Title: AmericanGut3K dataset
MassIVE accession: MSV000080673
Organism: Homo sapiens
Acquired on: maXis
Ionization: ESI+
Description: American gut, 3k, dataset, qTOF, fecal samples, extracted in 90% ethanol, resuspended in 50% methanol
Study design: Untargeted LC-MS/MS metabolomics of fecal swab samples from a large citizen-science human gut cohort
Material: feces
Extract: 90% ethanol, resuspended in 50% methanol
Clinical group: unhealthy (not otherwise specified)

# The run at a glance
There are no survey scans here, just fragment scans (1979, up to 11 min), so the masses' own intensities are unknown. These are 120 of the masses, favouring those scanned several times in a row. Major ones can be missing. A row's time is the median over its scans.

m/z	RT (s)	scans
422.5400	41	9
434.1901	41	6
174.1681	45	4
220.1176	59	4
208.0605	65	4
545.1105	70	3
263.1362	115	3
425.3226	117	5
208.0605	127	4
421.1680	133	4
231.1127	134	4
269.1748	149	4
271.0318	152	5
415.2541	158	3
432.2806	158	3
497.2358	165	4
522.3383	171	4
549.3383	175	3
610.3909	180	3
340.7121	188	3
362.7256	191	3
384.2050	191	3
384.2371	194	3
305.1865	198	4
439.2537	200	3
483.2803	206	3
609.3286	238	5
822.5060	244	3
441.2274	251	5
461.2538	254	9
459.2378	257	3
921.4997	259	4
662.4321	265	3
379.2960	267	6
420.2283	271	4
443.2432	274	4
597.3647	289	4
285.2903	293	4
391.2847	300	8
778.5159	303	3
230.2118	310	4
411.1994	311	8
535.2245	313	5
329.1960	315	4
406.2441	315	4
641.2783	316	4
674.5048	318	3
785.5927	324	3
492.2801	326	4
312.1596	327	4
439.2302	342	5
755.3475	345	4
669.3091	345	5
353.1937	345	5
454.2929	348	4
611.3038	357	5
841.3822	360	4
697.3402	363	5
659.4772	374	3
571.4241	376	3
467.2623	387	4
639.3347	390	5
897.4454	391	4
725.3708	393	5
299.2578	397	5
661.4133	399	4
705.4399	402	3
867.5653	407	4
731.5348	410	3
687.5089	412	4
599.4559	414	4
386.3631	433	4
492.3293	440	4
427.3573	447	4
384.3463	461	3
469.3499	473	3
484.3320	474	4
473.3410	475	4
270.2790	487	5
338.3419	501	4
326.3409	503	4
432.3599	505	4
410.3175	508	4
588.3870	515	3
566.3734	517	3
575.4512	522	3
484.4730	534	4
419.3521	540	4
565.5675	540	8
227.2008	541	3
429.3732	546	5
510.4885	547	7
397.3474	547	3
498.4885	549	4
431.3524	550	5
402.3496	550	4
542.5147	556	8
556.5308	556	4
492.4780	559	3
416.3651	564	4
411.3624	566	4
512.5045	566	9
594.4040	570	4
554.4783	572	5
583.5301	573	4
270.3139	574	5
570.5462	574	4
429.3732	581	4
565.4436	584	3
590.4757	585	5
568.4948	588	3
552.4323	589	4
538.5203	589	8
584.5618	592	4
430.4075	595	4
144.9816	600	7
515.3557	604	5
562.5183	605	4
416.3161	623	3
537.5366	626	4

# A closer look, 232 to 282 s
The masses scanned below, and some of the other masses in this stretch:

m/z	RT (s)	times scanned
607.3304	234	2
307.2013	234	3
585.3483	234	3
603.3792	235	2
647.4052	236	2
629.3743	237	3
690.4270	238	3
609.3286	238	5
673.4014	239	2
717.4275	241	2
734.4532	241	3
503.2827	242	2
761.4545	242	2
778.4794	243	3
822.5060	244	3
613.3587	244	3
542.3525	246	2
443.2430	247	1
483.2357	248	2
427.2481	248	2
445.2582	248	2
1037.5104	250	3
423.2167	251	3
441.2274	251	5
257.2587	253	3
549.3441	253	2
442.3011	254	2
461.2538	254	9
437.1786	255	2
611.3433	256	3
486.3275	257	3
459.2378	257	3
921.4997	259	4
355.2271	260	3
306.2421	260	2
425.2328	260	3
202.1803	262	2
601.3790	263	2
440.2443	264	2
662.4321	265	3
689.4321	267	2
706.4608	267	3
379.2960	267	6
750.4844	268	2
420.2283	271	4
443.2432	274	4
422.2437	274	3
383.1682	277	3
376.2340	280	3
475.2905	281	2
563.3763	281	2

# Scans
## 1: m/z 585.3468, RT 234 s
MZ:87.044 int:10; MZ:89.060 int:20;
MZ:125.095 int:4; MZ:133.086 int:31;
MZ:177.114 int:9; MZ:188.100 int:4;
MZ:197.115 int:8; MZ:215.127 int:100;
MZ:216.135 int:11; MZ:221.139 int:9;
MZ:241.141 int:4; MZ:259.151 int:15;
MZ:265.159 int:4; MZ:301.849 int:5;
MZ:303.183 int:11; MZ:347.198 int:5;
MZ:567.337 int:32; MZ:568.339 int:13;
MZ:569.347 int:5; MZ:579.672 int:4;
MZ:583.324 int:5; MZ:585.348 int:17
Likely formula C27H52O13 ([M+H]+, ion C27H53O13+).
Ranked candidates for C27H52O13 [M+H]+: O=C(O)CCCCCCCC(=O)OCCOCCOCCOCCOCCOCCOCCOCCOCCO (in silico), p=0.17; O=C(CCCCCCCC(=O)OCCOCCOCCOCCOCCO)OCCOCCOCCOCCO (in silico), p=0.04; something else, p=0.79
Peak assignments: 87.044 C4H7O2+; 89.060 C4H9O2+; 125.095 C8H13O+; 133.086 C6H13O3+; 215.127 C11H19O4+; 567.337 C27H51O12+ loss of H2O; 585.348 C27H53O13+ precursor

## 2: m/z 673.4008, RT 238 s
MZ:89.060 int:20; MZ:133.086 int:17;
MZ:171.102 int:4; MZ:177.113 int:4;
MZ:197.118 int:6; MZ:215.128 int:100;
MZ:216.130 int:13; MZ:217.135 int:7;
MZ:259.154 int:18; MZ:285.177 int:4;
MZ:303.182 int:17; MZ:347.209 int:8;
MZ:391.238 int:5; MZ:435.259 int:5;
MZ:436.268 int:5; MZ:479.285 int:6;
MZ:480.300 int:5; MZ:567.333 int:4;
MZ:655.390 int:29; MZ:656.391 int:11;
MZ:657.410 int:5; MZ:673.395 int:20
Likely formula C31H60O15 ([M+H]+, ion C31H61O15+).
Ranked candidates for C31H60O15 [M+H]+: O=C(O)CCCCCCCC(=O)OCCOCCOCCOCCOCCOCCOCCOCCOCCOCCOCCO (in silico), p=0.22; something else, p=0.78
Peak assignments: 89.060 C4H9O2+; 133.086 C6H13O3+; 171.102 C9H15O3+; 197.118 C11H17O3+; 215.128 C11H19O4+; 259.154 C13H23O5+; 435.259 C21H39O9+; 479.285 C23H43O10+; 655.390 C31H59O14+ loss of H2O; 673.395 C31H61O15+ precursor

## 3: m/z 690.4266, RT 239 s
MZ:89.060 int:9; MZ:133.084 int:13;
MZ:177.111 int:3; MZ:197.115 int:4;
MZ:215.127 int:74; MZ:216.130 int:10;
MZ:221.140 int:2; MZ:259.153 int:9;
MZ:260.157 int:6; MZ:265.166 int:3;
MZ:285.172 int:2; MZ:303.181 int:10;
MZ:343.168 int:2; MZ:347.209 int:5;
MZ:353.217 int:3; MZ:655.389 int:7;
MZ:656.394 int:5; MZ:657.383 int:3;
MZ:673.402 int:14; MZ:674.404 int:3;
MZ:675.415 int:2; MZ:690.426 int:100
Appears at about the same time as scan 2, and together they fit one molecule, C31H60O15, as [M+H]+ there and [M+NH4]+ here. So this ion is probably C31H64NO15+.
Ranked candidates for C31H60O15 [M+NH4]+: O=C(O)CCCCCCCC(=O)OCCOCCOCCOCCOCCOCCOCCOCCOCCOCCOCCO (in silico), p=0.19; something else, p=0.81
Peak assignments: 89.060 C4H9O2+; 215.127 C11H19O4+; 303.181 C15H27O6+; 655.389 C31H59O14+ loss of H2O + NH3; 673.402 C31H61O15+ loss of NH3; 690.426 C31H64NO15+ precursor

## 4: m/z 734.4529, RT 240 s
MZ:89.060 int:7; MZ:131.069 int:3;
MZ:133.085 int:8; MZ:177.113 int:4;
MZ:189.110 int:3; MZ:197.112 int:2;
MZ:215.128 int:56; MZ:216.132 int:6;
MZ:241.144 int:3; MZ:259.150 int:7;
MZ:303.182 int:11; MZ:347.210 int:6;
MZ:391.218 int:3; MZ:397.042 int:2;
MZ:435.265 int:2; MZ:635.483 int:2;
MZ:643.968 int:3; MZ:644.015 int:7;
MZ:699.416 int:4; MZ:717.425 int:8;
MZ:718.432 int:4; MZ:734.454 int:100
Ion formula C33H68NO16+; adduct and structure open.
Peak assignments: 89.060 C4H9O2+; 131.069 C6H11O3+; 133.085 C6H13O3+; 215.128 C11H19O4+; 241.144 C13H21O4+; 303.182 C18H25NO3+•; 699.416 C33H63O15+ loss of H2O + NH3; 717.425 C33H65O16+ loss of NH3; 734.454 C33H68NO16+ precursor

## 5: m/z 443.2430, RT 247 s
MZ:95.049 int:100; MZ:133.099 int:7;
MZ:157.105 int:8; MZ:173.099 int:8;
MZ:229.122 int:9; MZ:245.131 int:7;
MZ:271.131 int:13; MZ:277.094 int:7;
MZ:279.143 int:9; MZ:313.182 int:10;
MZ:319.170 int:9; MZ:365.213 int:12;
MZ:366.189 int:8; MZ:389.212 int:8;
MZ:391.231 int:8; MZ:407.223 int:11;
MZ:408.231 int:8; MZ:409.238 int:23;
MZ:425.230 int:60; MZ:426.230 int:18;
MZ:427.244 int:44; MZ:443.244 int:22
Tentative composition C26H35O6+.

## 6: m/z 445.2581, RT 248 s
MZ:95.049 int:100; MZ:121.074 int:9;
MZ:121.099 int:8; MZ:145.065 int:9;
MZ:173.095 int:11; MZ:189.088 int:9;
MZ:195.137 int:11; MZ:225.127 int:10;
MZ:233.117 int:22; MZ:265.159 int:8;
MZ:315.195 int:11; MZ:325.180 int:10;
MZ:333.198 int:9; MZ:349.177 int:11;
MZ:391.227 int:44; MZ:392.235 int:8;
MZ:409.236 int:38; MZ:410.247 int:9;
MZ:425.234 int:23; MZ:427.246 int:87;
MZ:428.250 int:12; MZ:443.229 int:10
Likely formula C26H36O6 ([M+H]+, ion C26H37O6+).
Peak assignments: 95.049 C6H7O+; 145.065 C10H9O+; 173.095 C12H13O+; 195.137 C12H19O2+; 225.127 C16H17O+; 233.117 C14H17O3+; 265.159 C19H21O+; 315.195 C20H27O3+; 325.180 C21H25O3+; 391.227 C26H31O3+ loss of 3 H2O; 409.236 C26H33O4+ loss of 2 H2O; 427.246 C26H35O5+ loss of H2O

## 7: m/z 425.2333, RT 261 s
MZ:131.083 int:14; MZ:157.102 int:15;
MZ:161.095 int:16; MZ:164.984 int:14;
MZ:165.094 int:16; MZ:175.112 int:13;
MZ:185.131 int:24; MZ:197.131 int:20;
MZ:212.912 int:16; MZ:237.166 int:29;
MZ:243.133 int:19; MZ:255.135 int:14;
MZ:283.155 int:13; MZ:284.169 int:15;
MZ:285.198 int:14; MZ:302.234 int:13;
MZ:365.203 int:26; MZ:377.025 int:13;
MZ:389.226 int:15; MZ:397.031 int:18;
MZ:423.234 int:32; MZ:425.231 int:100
Tentative composition C26H33O5+. This scan alone may not settle the call. Some main peaks are unassigned, so the spectrum may be mixed.

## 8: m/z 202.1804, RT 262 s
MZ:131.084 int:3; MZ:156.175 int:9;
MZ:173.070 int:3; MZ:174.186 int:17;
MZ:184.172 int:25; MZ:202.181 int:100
Ion formula C11H24NO2+; adduct and structure open. This scan alone may not settle the call.

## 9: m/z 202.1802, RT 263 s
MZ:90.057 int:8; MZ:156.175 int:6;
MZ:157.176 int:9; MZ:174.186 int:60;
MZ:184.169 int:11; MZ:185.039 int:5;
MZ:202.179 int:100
Likely formula C11H23NO2 ([M+H]+, ion C11H24NO2+).
Ranked candidates for C11H23NO2 [M+H]+: CCCCCCCCN(C=O)CCO (in silico), p=0.18; something else, p=0.82
Peak assignments: 156.175 C10H22N+ loss of CH2O2; 174.186 C10H24NO+ loss of CO; 184.169 C11H22NO+ loss of H2O; 202.179 C11H24NO2+ precursor

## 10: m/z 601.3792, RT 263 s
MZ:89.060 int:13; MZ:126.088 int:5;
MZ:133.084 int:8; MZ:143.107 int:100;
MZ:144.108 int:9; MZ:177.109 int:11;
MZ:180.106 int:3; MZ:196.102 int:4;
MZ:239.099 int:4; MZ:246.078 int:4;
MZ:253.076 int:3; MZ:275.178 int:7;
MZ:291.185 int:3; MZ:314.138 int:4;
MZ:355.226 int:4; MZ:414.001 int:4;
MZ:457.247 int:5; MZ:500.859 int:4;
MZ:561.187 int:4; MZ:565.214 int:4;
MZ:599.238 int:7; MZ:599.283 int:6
Tentative composition C28H57O13+.
Peak assignments: 89.060 C4H9O2+; 143.107 C8H15O2+; 275.178 C21H23+

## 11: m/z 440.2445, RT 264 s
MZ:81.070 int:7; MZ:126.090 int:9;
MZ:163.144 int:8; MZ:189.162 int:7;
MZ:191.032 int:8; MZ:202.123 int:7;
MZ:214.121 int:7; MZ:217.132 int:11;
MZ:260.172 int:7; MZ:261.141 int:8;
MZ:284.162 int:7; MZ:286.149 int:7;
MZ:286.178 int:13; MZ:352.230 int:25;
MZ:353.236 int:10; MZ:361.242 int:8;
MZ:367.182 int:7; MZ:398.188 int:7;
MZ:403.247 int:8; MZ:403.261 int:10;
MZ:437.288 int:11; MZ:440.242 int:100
Fragments with one fitting formula: 163.144 C7H19N2O2+, 81.070 C6H9+.

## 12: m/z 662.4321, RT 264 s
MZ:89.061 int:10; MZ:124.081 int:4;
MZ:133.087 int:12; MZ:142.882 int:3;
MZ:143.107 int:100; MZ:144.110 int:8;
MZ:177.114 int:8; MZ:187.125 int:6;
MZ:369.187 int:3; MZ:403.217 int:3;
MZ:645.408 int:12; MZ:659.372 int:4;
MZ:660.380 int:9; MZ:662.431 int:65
Ion formula C30H64NO14+; adduct and structure open.
Peak assignments: 89.061 C4H9O2+; 133.087 C6H13O3+; 143.107 C8H15O2+; 662.431 C30H64NO14+ precursor

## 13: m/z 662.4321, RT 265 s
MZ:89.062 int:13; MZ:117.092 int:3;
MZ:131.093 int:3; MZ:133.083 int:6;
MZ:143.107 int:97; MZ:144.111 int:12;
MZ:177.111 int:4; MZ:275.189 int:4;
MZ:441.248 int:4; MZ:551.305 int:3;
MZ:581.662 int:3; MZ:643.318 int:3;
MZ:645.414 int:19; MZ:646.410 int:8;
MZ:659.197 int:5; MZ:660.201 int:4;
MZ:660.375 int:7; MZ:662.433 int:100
Likely formula C30H60O14 ([M+NH4]+, ion C30H64NO14+). This scan alone may not settle the call.
Ranked candidates for C30H60O14 [M+NH4]+: CCCCCC(=O)OCCOCCOCCOCCOCCOCCOCCOCCOCCOCCOCCOCCO, p=0.36; CCC(C)(C)C(=O)OCCOCCOCCOCCOCCOCCOCCOCCOCCOCCOCCOCCO (in silico), p=0.05; something else, p=0.59
Peak assignments: 143.107 C8H15O2+; 662.433 C30H64NO14+ precursor

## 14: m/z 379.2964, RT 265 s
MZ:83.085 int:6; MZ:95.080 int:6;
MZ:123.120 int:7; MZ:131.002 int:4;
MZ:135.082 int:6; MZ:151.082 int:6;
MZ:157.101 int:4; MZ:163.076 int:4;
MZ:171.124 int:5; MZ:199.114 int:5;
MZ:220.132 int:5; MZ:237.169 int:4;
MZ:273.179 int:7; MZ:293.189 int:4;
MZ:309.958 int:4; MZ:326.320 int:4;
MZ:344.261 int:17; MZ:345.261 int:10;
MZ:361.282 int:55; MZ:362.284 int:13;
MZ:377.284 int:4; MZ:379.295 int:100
Tentative composition C22H39N2O3+. This scan alone may not settle the call.

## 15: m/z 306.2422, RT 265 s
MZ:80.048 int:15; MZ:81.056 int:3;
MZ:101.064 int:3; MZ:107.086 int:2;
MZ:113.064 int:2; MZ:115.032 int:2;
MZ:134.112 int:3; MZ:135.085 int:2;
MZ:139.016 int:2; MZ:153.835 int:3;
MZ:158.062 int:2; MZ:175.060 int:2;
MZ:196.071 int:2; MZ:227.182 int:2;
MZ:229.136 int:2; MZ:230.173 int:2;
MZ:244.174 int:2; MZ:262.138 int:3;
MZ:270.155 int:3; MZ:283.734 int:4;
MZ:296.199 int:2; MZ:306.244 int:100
Tentative composition C19H32NO2+. This scan alone may not settle the call.

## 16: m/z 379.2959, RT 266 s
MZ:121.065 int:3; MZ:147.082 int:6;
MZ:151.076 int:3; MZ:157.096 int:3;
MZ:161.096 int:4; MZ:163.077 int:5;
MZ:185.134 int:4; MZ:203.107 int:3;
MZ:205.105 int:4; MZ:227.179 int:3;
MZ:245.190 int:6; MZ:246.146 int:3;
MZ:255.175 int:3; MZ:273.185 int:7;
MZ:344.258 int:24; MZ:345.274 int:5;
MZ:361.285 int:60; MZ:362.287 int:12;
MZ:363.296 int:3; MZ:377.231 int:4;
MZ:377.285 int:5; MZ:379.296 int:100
Tentative composition C22H39N2O3+. This scan alone may not settle the call.
Peak assignments: 121.065 C8H9O+; 151.076 C9H11O2+; 161.096 C11H13O+; 203.107 C13H15O2+; 245.190 C17H25O+; 344.258 C22H34NO2+ loss of H2O + NH3; 361.285 C22H37N2O2+ loss of H2O; 379.296 C22H39N2O3+ precursor

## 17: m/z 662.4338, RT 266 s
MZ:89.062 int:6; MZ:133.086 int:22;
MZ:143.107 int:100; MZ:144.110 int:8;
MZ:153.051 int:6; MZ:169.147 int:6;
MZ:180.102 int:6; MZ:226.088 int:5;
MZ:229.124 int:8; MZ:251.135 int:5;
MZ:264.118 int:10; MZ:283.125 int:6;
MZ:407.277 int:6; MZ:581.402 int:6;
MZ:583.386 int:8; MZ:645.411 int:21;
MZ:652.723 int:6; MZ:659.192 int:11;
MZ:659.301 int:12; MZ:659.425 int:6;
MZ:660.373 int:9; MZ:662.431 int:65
Tentatively CCCCCC(=O)OCCOCCOCCOCCOCCOCCOCCOCCOCCOCCOCCOCCO (C30H60O14, [M+NH4]+). This scan alone may not settle the call.
Ranked candidates for C30H60O14 [M+NH4]+: CCCCCC(=O)OCCOCCOCCOCCOCCOCCOCCOCCOCCOCCOCCOCCO, p=0.58; something else, p=0.42
Peak assignments: 133.086 C6H13O3+; 143.107 C8H15O2+; 180.102 C10H14NO2+; 662.431 C30H64NO14+ precursor

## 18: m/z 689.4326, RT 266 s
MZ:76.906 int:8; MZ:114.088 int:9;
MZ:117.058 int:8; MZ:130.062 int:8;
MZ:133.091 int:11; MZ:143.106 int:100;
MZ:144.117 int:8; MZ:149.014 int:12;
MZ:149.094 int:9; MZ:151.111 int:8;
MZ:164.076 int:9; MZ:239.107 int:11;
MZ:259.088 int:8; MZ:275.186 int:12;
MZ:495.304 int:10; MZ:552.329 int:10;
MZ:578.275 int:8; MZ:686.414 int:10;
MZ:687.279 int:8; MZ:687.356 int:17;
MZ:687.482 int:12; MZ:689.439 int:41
Tentative composition C32H65O15+. This ion alone may not settle the call.
Peak assignments: 143.106 C8H15O2+; 151.111 C10H15O+; 239.107 C16H15O2+; 275.186 C14H27O5+; 689.439 C32H65O15+ precursor

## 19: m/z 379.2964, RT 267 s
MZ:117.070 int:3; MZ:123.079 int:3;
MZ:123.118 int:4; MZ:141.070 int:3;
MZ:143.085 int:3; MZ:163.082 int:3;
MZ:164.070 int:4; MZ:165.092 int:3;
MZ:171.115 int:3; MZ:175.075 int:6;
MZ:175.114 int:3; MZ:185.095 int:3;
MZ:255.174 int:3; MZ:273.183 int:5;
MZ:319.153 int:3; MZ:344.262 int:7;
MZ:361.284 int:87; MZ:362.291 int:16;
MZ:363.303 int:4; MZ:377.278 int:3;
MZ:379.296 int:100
Likely formula C22H38N2O3 ([M+H]+, ion C22H39N2O3+).
Peak assignments: 164.070 C9H10NO2+; 175.075 C11H11O2+; 361.284 C22H37N2O2+ loss of H2O; 379.296 C22H39N2O3+ precursor

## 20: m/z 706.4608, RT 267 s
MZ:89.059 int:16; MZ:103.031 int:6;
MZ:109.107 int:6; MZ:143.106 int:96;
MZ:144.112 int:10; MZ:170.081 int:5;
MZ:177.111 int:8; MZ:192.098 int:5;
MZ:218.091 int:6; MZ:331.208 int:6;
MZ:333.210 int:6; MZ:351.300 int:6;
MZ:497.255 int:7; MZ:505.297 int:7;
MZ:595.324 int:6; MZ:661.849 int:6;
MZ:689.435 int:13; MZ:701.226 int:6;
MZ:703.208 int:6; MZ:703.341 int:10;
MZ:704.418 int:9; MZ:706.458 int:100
Tentative composition C32H68NO15+. This scan alone may not settle the call.
Peak assignments: 89.059 C4H9O2+; 143.106 C8H15O2+; 170.081 C8H12NO3+; 706.458 C32H68NO15+ precursor

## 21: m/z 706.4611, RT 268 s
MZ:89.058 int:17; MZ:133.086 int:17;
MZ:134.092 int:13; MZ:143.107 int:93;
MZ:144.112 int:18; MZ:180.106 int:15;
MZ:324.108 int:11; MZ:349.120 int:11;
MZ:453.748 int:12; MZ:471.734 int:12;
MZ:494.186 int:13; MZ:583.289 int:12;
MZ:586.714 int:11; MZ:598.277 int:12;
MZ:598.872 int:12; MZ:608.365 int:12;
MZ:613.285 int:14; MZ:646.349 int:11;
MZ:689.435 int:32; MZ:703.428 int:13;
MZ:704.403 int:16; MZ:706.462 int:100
Neutral losses: NH3 to 689.435. Fragments with one fitting formula: 143.107 C8H15O2+, 133.086 C6H13O3+. Possible markers: 133.086 (polyethylene glycol unit).

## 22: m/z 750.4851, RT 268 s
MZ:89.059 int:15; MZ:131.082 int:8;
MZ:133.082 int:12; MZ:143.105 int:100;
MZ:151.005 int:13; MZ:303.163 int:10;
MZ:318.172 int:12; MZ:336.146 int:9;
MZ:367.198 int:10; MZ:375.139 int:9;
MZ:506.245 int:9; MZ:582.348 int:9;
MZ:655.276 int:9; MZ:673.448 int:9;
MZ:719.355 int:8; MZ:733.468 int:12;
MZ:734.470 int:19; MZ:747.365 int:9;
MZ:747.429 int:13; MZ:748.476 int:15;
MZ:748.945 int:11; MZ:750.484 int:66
Tentative composition C34H72NO16+. This scan alone may not settle the call.

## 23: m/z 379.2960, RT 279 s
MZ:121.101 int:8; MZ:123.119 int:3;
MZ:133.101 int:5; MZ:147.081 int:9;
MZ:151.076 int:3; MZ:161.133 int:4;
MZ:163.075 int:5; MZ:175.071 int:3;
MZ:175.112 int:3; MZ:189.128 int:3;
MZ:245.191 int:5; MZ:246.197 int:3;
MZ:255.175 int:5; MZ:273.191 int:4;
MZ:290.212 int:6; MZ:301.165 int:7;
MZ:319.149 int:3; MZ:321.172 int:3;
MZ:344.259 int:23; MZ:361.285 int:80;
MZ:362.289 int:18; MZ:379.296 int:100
Likely formula C22H38N2O3 ([M+H]+, ion C22H39N2O3+).
Peak assignments: 121.101 C9H13+; 133.101 C10H13+; 151.076 C9H11O2+; 163.075 C10H11O2+; 175.112 C12H15O+; 290.212 C18H28NO2+ loss of C4H11NO; 344.259 C22H34NO2+ loss of H2O + NH3; 361.285 C22H37N2O2+ loss of H2O; 379.296 C22H39N2O3+ precursor

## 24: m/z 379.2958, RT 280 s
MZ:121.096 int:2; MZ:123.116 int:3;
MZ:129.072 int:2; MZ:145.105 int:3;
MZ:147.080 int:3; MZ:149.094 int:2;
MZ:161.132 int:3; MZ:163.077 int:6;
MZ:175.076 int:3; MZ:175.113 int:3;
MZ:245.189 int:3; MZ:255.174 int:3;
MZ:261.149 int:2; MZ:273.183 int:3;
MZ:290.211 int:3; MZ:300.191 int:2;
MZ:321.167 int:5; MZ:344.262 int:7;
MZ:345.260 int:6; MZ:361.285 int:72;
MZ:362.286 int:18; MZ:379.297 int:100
Tentative composition C22H39N2O3+. This scan alone may not settle the call.
Peak assignments: 123.116 C9H15+; 147.080 C10H11O+; 161.132 C12H17+; 175.076 C11H11O2+; 245.189 C17H25O+; 361.285 C22H37N2O2+ loss of H2O; 379.297 C22H39N2O3+ precursor

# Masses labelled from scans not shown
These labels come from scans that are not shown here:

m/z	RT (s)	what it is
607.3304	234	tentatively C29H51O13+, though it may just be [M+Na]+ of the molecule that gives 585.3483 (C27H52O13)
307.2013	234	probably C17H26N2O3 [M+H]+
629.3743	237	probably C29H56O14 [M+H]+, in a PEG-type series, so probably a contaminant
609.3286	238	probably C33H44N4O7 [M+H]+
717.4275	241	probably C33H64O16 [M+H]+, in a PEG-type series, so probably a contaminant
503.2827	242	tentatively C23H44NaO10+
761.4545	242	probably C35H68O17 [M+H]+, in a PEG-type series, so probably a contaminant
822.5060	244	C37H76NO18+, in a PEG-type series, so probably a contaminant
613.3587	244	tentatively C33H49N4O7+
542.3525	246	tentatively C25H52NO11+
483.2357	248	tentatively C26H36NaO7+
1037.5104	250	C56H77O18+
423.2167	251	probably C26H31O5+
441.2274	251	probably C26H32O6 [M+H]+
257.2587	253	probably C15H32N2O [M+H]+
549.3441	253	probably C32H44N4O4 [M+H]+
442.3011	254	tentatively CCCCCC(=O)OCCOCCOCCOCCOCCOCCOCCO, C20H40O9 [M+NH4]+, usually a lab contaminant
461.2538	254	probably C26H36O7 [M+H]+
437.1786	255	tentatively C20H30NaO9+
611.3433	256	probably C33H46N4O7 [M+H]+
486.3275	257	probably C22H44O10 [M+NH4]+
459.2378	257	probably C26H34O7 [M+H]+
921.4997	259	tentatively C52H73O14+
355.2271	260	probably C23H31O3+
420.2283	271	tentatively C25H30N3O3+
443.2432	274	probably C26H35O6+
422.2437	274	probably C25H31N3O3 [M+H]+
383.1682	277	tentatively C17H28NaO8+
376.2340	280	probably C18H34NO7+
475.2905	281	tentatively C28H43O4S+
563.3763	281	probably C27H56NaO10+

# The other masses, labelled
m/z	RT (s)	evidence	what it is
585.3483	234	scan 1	probably C27H52O13 [M+H]+, in a PEG-type series, so probably a contaminant
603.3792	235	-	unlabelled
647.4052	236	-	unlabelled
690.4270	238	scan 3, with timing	probably [M+NH4]+ of the molecule that gives 673.4014 (C31H60O15), in a PEG-type series, so probably a contaminant
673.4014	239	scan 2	probably C31H60O15 [M+H]+, in a PEG-type series, so probably a contaminant
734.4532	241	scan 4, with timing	probably [M+NH4]+ of the molecule that gives 717.4275 (C33H64O16), in a PEG-type series, so probably a contaminant
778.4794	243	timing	probably [M+NH4]+ of the molecule that gives 761.4545 (C35H68O17), in a PEG-type series, so probably a contaminant
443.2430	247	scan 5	tentatively C26H35O6+
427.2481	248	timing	probably [M+H-H2O]+ of the molecule that gives 445.2582 (C26H36O6)
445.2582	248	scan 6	probably C26H36O6 [M+H]+
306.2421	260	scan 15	tentatively C19H32NO2+
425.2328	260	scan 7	tentatively C26H33O5+ (the spectrum may be mixed)
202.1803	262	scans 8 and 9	probably C11H23NO2 [M+H]+
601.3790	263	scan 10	tentatively C28H57O13+
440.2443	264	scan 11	unlabelled
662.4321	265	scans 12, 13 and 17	tentatively CCCCCC(=O)OCCOCCOCCOCCOCCOCCOCCOCCOCCOCCOCCOCCO, C30H60O14 [M+NH4]+, usually a lab contaminant
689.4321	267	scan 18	tentatively C32H65O15+
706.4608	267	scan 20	tentatively C32H68NO15+
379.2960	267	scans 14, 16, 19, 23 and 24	probably C22H38N2O3 [M+H]+
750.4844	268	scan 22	tentatively C34H72NO16+

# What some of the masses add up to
- At 239 s, 2 masses probably come from one molecule, C31H60O15, in a PEG-type series, so probably a contaminant: 673.4014 [M+H]+ and 690.4270 [M+NH4]+.
- At 241 s, 2 masses probably come from one molecule, C33H64O16, in a PEG-type series, so probably a contaminant: 717.4275 [M+H]+ and 734.4532 [M+NH4]+.
- At 242 s, 2 masses probably come from one molecule, C35H68O17, in a PEG-type series, so probably a contaminant: 761.4545 [M+H]+ and 778.4794 [M+NH4]+.
- At 248 s, 2 masses probably come from one molecule, C26H36O6: 445.2582 [M+H]+ and 427.2481 [M+H-H2O]+.